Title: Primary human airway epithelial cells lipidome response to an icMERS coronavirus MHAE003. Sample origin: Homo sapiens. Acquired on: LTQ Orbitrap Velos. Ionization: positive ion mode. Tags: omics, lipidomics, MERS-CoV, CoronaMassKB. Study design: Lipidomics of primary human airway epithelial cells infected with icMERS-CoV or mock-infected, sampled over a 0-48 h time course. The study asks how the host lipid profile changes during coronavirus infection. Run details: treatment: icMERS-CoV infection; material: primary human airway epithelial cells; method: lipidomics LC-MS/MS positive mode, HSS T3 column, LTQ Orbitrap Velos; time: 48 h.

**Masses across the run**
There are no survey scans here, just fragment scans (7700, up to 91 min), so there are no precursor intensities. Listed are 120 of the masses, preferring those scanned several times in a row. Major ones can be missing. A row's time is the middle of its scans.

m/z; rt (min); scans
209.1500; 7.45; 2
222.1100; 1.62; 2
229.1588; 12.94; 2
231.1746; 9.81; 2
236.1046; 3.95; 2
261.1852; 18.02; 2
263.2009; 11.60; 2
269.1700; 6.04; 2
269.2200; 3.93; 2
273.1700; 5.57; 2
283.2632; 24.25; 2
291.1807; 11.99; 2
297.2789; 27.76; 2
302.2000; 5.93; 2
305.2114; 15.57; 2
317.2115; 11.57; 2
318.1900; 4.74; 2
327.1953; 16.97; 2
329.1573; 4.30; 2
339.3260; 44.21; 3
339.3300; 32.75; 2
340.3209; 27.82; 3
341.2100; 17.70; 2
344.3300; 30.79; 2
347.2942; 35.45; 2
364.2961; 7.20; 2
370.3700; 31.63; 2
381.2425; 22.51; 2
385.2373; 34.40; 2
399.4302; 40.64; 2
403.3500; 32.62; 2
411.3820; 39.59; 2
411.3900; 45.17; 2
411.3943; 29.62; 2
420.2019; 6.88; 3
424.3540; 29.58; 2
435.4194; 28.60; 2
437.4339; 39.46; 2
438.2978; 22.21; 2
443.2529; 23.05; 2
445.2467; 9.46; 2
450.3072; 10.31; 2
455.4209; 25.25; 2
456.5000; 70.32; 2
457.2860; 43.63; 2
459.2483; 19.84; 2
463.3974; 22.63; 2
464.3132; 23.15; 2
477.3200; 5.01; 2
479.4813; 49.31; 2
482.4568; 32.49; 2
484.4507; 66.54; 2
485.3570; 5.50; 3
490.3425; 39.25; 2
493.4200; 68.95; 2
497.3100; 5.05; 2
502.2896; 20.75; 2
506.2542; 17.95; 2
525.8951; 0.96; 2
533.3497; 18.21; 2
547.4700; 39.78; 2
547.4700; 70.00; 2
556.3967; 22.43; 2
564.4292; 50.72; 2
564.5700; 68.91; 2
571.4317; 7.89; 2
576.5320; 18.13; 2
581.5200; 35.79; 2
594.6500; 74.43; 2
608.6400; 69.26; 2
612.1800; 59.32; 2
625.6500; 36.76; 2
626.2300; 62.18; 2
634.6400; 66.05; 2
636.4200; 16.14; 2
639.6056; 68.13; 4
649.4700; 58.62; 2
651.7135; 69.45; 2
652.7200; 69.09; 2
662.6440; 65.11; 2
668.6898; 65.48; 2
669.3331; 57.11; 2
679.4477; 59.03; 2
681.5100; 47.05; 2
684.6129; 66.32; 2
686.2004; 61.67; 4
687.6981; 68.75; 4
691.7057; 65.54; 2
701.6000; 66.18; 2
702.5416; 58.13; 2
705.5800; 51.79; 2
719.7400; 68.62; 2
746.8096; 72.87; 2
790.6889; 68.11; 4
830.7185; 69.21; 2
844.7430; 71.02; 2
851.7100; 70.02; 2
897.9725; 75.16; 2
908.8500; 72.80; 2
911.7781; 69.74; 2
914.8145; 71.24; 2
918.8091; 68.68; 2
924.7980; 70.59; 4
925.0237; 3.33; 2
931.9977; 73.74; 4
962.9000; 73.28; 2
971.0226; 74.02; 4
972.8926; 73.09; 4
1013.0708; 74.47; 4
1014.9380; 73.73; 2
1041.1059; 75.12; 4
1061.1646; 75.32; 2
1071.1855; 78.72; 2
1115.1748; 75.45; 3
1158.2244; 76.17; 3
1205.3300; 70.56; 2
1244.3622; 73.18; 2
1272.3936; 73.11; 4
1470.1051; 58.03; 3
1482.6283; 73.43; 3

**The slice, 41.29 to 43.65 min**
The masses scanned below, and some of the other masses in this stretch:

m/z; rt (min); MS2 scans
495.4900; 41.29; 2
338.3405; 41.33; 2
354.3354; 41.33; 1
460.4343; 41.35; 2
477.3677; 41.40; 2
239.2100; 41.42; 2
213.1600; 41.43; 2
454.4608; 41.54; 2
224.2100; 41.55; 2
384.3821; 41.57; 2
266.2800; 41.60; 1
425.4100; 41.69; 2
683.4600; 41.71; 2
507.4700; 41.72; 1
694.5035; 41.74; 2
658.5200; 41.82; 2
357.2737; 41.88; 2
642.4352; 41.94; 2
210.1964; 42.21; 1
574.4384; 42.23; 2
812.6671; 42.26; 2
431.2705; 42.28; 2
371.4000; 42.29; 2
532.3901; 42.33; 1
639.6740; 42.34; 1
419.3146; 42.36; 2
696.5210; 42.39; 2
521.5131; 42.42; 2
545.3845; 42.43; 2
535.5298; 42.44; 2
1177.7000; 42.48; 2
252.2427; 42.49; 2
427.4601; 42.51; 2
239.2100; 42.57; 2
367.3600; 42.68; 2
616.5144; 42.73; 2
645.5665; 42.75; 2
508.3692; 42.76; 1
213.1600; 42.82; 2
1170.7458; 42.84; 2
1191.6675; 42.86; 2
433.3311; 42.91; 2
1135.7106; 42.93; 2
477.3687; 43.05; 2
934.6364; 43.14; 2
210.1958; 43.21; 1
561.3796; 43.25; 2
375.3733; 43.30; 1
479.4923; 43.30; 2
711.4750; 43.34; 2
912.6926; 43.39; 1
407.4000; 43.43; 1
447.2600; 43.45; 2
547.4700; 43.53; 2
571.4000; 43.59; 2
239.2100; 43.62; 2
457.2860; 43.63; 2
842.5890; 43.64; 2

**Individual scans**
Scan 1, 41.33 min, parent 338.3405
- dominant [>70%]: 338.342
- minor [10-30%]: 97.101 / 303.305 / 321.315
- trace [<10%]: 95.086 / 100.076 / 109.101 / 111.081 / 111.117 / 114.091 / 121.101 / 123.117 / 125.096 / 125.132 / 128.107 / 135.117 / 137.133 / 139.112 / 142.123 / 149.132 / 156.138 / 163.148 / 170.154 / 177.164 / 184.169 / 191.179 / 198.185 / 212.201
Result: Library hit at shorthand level: FA 22:1 amide | C22H43NO | [M+H]+. Class: fatty acid amide.
Peaks: m/z 338.342 precursor | m/z 321.315 C22H41O+ (loss of NH3) | m/z 303.305 C22H39+ (loss of H2O + NH3) | m/z 212.201 C13H26NO+ | m/z 198.185 C12H24NO+ | m/z 184.169 C11H22NO+ | m/z 177.164 C13H21+ | m/z 170.154 C10H20NO+ | m/z 163.148 C12H19+ | m/z 156.138 C9H18NO+ | m/z 149.132 C11H17+ | m/z 142.123 C8H16NO+ | m/z 139.112 C9H15O+ | m/z 137.133 C10H17+ | m/z 135.117 C10H15+ | m/z 128.107 C7H14NO+ | m/z 125.132 C9H17+ | m/z 123.117 C9H15+ | m/z 121.101 C9H13+ | m/z 114.091 C6H12NO+ | m/z 111.117 C8H15+ | m/z 109.101 C8H13+ | m/z 97.101 C7H13+

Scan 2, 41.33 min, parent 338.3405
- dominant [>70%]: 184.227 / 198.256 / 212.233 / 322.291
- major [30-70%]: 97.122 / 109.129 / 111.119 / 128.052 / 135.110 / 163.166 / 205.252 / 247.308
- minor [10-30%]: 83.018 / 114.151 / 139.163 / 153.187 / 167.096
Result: Ion formula C22H44NO+; adduct and structure open. A better scan would help confirm this. Much of the strong signal is not assigned to this ion.

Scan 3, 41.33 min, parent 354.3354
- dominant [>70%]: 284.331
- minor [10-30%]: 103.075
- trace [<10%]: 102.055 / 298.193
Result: C22H44NO2+; most likely C22H43NO2 as [M+H]+. No structure assigned. (p = 0.73).
Peaks: m/z 284.331 C19H42N+ (loss of C3H2O2) | m/z 103.075 C5H11O2+ | m/z 102.055 C4H8NO2+

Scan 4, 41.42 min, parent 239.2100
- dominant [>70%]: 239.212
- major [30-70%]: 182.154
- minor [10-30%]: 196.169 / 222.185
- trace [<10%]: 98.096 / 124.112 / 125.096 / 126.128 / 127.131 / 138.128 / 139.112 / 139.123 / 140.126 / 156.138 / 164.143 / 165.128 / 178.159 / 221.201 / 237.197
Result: Ion formula C14H27N2O+; adduct and structure open. (p = 0.95).
Peaks: m/z 239.212 precursor | m/z 222.185 C14H24NO+ (loss of NH3) | m/z 221.201 C14H25N2+ (loss of H2O) | m/z 196.169 C12H22NO+ (loss of C2H5N) | m/z 182.154 C11H20NO+ (loss of C3H7N) | m/z 178.159 C12H20N+ (loss of C2H7NO) | m/z 164.143 C11H18N+ (loss of C3H9NO) | m/z 139.123 C8H15N2+ | m/z 139.112 C9H15O+ | m/z 138.128 C9H16N+ | m/z 126.128 C8H16N+ | m/z 125.096 C8H13O+ | m/z 124.112 C8H14N+ | m/z 98.096 C6H12N+

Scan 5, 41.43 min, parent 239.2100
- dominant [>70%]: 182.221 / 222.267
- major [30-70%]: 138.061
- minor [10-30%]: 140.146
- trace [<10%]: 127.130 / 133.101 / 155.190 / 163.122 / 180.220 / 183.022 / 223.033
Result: Ion formula C14H27N2O+; adduct and structure open. A better scan would help confirm this. Much of the strong signal is not assigned to this ion.

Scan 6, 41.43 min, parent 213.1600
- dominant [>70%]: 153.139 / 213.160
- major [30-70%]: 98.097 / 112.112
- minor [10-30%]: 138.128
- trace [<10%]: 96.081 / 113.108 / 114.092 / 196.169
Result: C11H21N2O2+; most likely C11H20N2O2 as [M+H]+. No structure assigned. (p = 0.90).
Peaks: m/z 213.160 precursor | m/z 153.139 C9H17N2+ (loss of C2H4O2) | m/z 138.128 C9H16N+ (loss of C2H5NO2) | m/z 112.112 C7H14N+ | m/z 98.097 C6H12N+ | m/z 96.081 C6H10N+

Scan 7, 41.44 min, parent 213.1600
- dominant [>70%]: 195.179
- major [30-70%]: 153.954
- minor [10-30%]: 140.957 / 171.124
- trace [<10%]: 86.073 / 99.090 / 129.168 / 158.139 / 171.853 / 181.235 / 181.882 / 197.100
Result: Ion formula C11H21N2O2+; adduct and structure open. A better scan would help confirm this. Much of the strong signal is not assigned to this ion.

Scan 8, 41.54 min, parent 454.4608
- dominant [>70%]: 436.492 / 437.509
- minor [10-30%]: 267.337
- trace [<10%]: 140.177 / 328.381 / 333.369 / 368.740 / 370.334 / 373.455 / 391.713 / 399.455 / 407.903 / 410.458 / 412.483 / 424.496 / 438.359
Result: Tentative composition C29H60NO2+. This ion alone may not settle the call. Much of the strong signal is not assigned to this ion.

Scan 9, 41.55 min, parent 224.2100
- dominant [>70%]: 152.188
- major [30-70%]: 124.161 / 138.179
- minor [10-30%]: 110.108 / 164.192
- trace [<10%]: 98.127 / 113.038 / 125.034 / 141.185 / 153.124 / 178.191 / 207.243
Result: Ion formula C13H26N3+; adduct and structure open. A better scan would help confirm this. Much of the strong signal is not assigned to this ion.

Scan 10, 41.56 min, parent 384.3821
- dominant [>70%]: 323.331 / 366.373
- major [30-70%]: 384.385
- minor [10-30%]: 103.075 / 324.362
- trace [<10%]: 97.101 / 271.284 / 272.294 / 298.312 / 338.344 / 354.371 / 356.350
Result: C24H50NO2+; most likely C24H49NO2 as [M+H]+. No structure assigned. (p = 0.86).
Peaks: m/z 384.385 precursor | m/z 366.373 C24H48NO+ (loss of H2O) | m/z 356.350 C22H46NO2+ (loss of C2H4) | m/z 354.371 C23H48NO+ (loss of CH2O) | m/z 338.344 C22H44NO+ (loss of C2H6O) | m/z 324.362 C22H46N+ (loss of C2H4O2) | m/z 323.331 C22H43O+ (loss of C2H7NO) | m/z 298.312 C19H40NO+ (loss of C5H10O) | m/z 272.294 C17H38NO+ | m/z 103.075 C5H11O2+

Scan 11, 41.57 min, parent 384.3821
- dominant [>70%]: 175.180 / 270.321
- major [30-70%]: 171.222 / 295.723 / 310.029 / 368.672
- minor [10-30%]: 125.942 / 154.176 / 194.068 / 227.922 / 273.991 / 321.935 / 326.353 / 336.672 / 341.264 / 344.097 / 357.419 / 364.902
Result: Tentative composition C24H50NO2+. A better scan would help confirm this. Much of the strong signal is not assigned to this ion.

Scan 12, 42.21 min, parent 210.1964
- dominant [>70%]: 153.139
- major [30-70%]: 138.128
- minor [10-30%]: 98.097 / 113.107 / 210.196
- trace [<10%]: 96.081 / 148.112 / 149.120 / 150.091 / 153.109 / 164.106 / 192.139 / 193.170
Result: C12H24N3+; most likely C12H23N3 as [M+H]+. No structure assigned. (p = 0.85).
Peaks: m/z 210.196 precursor | m/z 193.170 C12H21N2+ (loss of NH3) | m/z 153.139 C9H17N2+ (loss of C3H7N) | m/z 138.128 C9H16N+ (loss of C3H8N2) | m/z 113.107 C6H13N2+ (loss of C6H11N) | m/z 98.097 C6H12N+ | m/z 96.081 C6H10N+

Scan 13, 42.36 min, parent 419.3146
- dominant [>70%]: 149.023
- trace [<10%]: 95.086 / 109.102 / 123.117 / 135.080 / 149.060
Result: C26H43O4+; most likely C26H42O4 as [M+H]+. No structure assigned. (p = 0.97). Likely class: Benzene and substituted derivatives.
Peaks: m/z 149.060 C9H9O2+ | m/z 149.023 C8H5O3+ | m/z 123.117 C9H15+

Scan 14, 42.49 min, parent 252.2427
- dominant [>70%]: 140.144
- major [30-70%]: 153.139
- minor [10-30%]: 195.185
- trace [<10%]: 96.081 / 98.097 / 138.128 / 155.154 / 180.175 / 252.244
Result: C15H30N3+; most likely C15H29N3 as [M+H]+. No structure assigned. (p = 0.98).
Peaks: m/z 252.244 precursor | m/z 195.185 C12H23N2+ (loss of C3H7N) | m/z 180.175 C12H22N+ (loss of C3H8N2) | m/z 153.139 C9H17N2+ (loss of C6H13N) | m/z 140.144 C9H18N+ | m/z 138.128 C9H16N+ | m/z 98.097 C6H12N+

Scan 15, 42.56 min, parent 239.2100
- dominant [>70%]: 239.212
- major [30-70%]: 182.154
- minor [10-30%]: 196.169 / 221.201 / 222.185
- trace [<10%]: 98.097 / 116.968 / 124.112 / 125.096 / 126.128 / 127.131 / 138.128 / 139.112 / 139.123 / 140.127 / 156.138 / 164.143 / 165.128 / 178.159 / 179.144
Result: Ion formula C14H27N2O+; adduct and structure open. (p = 0.95).
Peaks: m/z 239.212 precursor | m/z 222.185 C14H24NO+ (loss of NH3) | m/z 221.201 C14H25N2+ (loss of H2O) | m/z 196.169 C12H22NO+ (loss of C2H5N) | m/z 182.154 C11H20NO+ (loss of C3H7N) | m/z 178.159 C12H20N+ (loss of C2H7NO) | m/z 164.143 C11H18N+ (loss of C3H9NO) | m/z 139.112 C9H15O+ | m/z 138.128 C9H16N+ | m/z 126.128 C8H16N+ | m/z 125.096 C8H13O+ | m/z 124.112 C8H14N+ | m/z 98.097 C6H12N+

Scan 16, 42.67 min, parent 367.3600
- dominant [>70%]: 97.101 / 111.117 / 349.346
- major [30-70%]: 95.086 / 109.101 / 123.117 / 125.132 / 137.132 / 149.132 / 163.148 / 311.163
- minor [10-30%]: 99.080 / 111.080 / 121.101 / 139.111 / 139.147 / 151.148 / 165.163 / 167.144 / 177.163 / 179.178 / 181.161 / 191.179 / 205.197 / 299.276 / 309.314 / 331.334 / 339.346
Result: C24H47O2+; most likely C24H46O2 as [M+H]+. No structure assigned. (p = 0.91).
Peaks: m/z 349.346 C24H45O+ (loss of H2O) | m/z 331.334 C24H43+ (loss of 2 H2O) | m/z 309.314 C21H41O+ (loss of C3H6O) | m/z 191.179 C14H23+ | m/z 177.163 C13H21+ | m/z 167.144 C11H19O+ | m/z 165.163 C12H21+ | m/z 163.148 C12H19+ | m/z 151.148 C11H19+ | m/z 149.132 C11H17+ | m/z 139.111 C9H15O+ | m/z 137.132 C10H17+ | m/z 125.132 C9H17+ | m/z 123.117 C9H15+ | m/z 121.101 C9H13+ | m/z 111.117 C8H15+ | m/z 111.080 C7H11O+ | m/z 109.101 C8H13+ | m/z 99.080 C6H11O+ | m/z 97.101 C7H13+ | m/z 95.086 C7H11+

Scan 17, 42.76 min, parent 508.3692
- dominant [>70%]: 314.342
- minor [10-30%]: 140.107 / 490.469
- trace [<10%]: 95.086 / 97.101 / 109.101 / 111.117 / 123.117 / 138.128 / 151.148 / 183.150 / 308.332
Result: Fragments with one fitting formula: 138.128 C9H16N+, 109.101 C8H13+. Formula: undetermined. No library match.

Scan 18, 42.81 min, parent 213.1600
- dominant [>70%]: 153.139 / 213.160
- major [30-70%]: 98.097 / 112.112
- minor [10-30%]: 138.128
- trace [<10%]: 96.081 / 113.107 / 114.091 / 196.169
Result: C11H21N2O2+; most likely C11H20N2O2 as [M+H]+. No structure assigned. (p = 0.90).
Peaks: m/z 213.160 precursor | m/z 153.139 C9H17N2+ (loss of C2H4O2) | m/z 138.128 C9H16N+ (loss of C2H5NO2) | m/z 112.112 C7H14N+ | m/z 98.097 C6H12N+ | m/z 96.081 C6H10N+

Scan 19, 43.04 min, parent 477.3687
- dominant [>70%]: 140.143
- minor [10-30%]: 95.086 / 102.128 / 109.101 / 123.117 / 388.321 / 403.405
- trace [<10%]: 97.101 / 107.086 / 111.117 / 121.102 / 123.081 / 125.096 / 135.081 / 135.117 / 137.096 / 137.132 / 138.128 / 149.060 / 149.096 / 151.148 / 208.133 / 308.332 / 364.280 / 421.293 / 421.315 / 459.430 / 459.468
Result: Fragments with one fitting formula: 151.148 C11H19+, 140.143 C9H18N+, 138.128 C9H16N+, 137.132 C10H17+, 135.117 C10H15+, 123.117 C9H15+, 121.102 C9H13+, 111.117 C8H15+, 109.101 C8H13+, 102.128 C6H16N+, 97.101 C7H13+, 95.086 C7H11+. Formula candidates: C28H49N2O4+, score 0.45. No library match.

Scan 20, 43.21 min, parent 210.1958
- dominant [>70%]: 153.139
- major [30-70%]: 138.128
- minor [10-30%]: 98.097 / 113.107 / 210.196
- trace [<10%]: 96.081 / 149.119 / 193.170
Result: C12H24N3+; most likely C12H23N3 as [M+H]+. No structure assigned. (p = 0.85).
Peaks: m/z 210.196 precursor | m/z 193.170 C12H21N2+ (loss of NH3) | m/z 153.139 C9H17N2+ (loss of C3H7N) | m/z 138.128 C9H16N+ (loss of C3H8N2) | m/z 113.107 C6H13N2+ (loss of C6H11N) | m/z 98.097 C6H12N+

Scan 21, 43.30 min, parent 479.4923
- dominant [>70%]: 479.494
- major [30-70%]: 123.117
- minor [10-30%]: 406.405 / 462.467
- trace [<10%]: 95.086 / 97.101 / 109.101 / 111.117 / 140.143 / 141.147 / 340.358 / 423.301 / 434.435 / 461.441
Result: C31H63N2O+; most likely C31H62N2O as [M+H]+. No structure assigned. (p = 0.98).
Peaks: m/z 479.494 precursor | m/z 462.467 C31H60NO+ (loss of NH3) | m/z 434.435 C29H56NO+ (loss of C2H7N) | m/z 406.405 C27H52NO+ (loss of C4H11N) | m/z 340.358 C22H46NO+ | m/z 140.143 C9H18N+ | m/z 123.117 C9H15+
Ranked candidates for C31H62N2O [M+H]+: CCCCCCCCCCCCCCCCCCCCCC(=O)NC1CC(C)(C)NC(C)(C)C1 (in silico) (0.22) | something else (0.78)

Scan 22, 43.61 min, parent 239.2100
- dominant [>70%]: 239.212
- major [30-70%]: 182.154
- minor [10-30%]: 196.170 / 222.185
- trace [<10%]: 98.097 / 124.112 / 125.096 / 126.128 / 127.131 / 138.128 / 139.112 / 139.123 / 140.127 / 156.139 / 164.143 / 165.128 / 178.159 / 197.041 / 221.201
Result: Ion formula C14H27N2O+; adduct and structure open. (p = 0.95).
Peaks: m/z 239.212 precursor | m/z 222.185 C14H24NO+ (loss of NH3) | m/z 221.201 C14H25N2+ (loss of H2O) | m/z 196.170 C12H22NO+ (loss of C2H5N) | m/z 182.154 C11H20NO+ (loss of C3H7N) | m/z 178.159 C12H20N+ (loss of C2H7NO) | m/z 164.143 C11H18N+ (loss of C3H9NO) | m/z 139.123 C8H15N2+ | m/z 139.112 C9H15O+ | m/z 138.128 C9H16N+ | m/z 126.128 C8H16N+ | m/z 125.096 C8H13O+ | m/z 124.112 C8H14N+ | m/z 98.097 C6H12N+

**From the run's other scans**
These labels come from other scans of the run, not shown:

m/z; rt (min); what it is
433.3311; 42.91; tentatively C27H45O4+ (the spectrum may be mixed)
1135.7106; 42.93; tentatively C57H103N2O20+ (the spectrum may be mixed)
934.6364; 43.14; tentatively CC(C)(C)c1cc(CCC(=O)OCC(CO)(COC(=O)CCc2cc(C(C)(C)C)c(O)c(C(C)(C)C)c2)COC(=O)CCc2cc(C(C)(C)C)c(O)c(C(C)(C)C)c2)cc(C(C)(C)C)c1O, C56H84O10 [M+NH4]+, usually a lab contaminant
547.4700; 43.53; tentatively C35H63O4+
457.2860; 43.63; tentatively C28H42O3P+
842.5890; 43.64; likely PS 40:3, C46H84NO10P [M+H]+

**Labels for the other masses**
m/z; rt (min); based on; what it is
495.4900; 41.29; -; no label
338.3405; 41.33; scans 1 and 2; putatively FA 22:1 amide, C22H43NO [M+H]+, usually a lab contaminant
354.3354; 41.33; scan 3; probably C22H43NO2 [M+H]+
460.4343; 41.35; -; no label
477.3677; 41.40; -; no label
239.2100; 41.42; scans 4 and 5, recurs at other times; C14H27N2O+ (perhaps background, or a peak's tail)
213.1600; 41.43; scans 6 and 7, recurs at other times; probably C11H20N2O2 [M+H]+ (perhaps background, or a peak's tail)
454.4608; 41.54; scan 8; tentatively C29H60NO2+ (the spectrum may be mixed)
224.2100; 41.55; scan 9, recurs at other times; probably C13H26N3+ (the spectrum may be mixed) (perhaps background, or a peak's tail)
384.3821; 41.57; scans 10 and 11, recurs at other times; probably C24H49NO2 [M+H]+ (perhaps background, or a peak's tail)
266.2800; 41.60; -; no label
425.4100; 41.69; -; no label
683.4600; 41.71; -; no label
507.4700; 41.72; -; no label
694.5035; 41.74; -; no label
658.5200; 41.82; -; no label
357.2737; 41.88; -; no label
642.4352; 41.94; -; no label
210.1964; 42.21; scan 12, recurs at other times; probably C12H23N3 [M+H]+ (perhaps background, or a peak's tail)
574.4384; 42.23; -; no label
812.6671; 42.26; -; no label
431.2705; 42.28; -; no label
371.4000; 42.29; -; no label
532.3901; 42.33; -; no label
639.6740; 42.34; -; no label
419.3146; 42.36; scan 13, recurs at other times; probably C26H42O4 [M+H]+ (perhaps background, or a peak's tail)
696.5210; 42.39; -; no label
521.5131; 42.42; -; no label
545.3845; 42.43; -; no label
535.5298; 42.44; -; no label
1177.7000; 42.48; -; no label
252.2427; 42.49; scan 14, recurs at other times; probably C15H29N3 [M+H]+ (perhaps background, or a peak's tail)
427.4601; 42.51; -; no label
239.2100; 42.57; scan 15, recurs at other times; C14H27N2O+ (perhaps background, or a peak's tail)
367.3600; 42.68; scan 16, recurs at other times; probably C24H46O2 [M+H]+ (perhaps background, or a peak's tail)
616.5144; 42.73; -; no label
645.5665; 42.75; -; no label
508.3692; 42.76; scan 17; no label
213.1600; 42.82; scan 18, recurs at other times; probably C11H20N2O2 [M+H]+ (perhaps background, or a peak's tail)
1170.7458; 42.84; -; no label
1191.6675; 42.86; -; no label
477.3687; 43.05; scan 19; no label
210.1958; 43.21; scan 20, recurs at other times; probably C12H23N3 [M+H]+ (perhaps background, or a peak's tail)
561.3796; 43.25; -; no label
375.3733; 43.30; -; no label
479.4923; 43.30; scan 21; probably C31H62N2O [M+H]+
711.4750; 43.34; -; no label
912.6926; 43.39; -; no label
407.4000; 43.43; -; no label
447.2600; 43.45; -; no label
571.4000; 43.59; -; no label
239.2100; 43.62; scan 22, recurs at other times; C14H27N2O+ (perhaps background, or a peak's tail)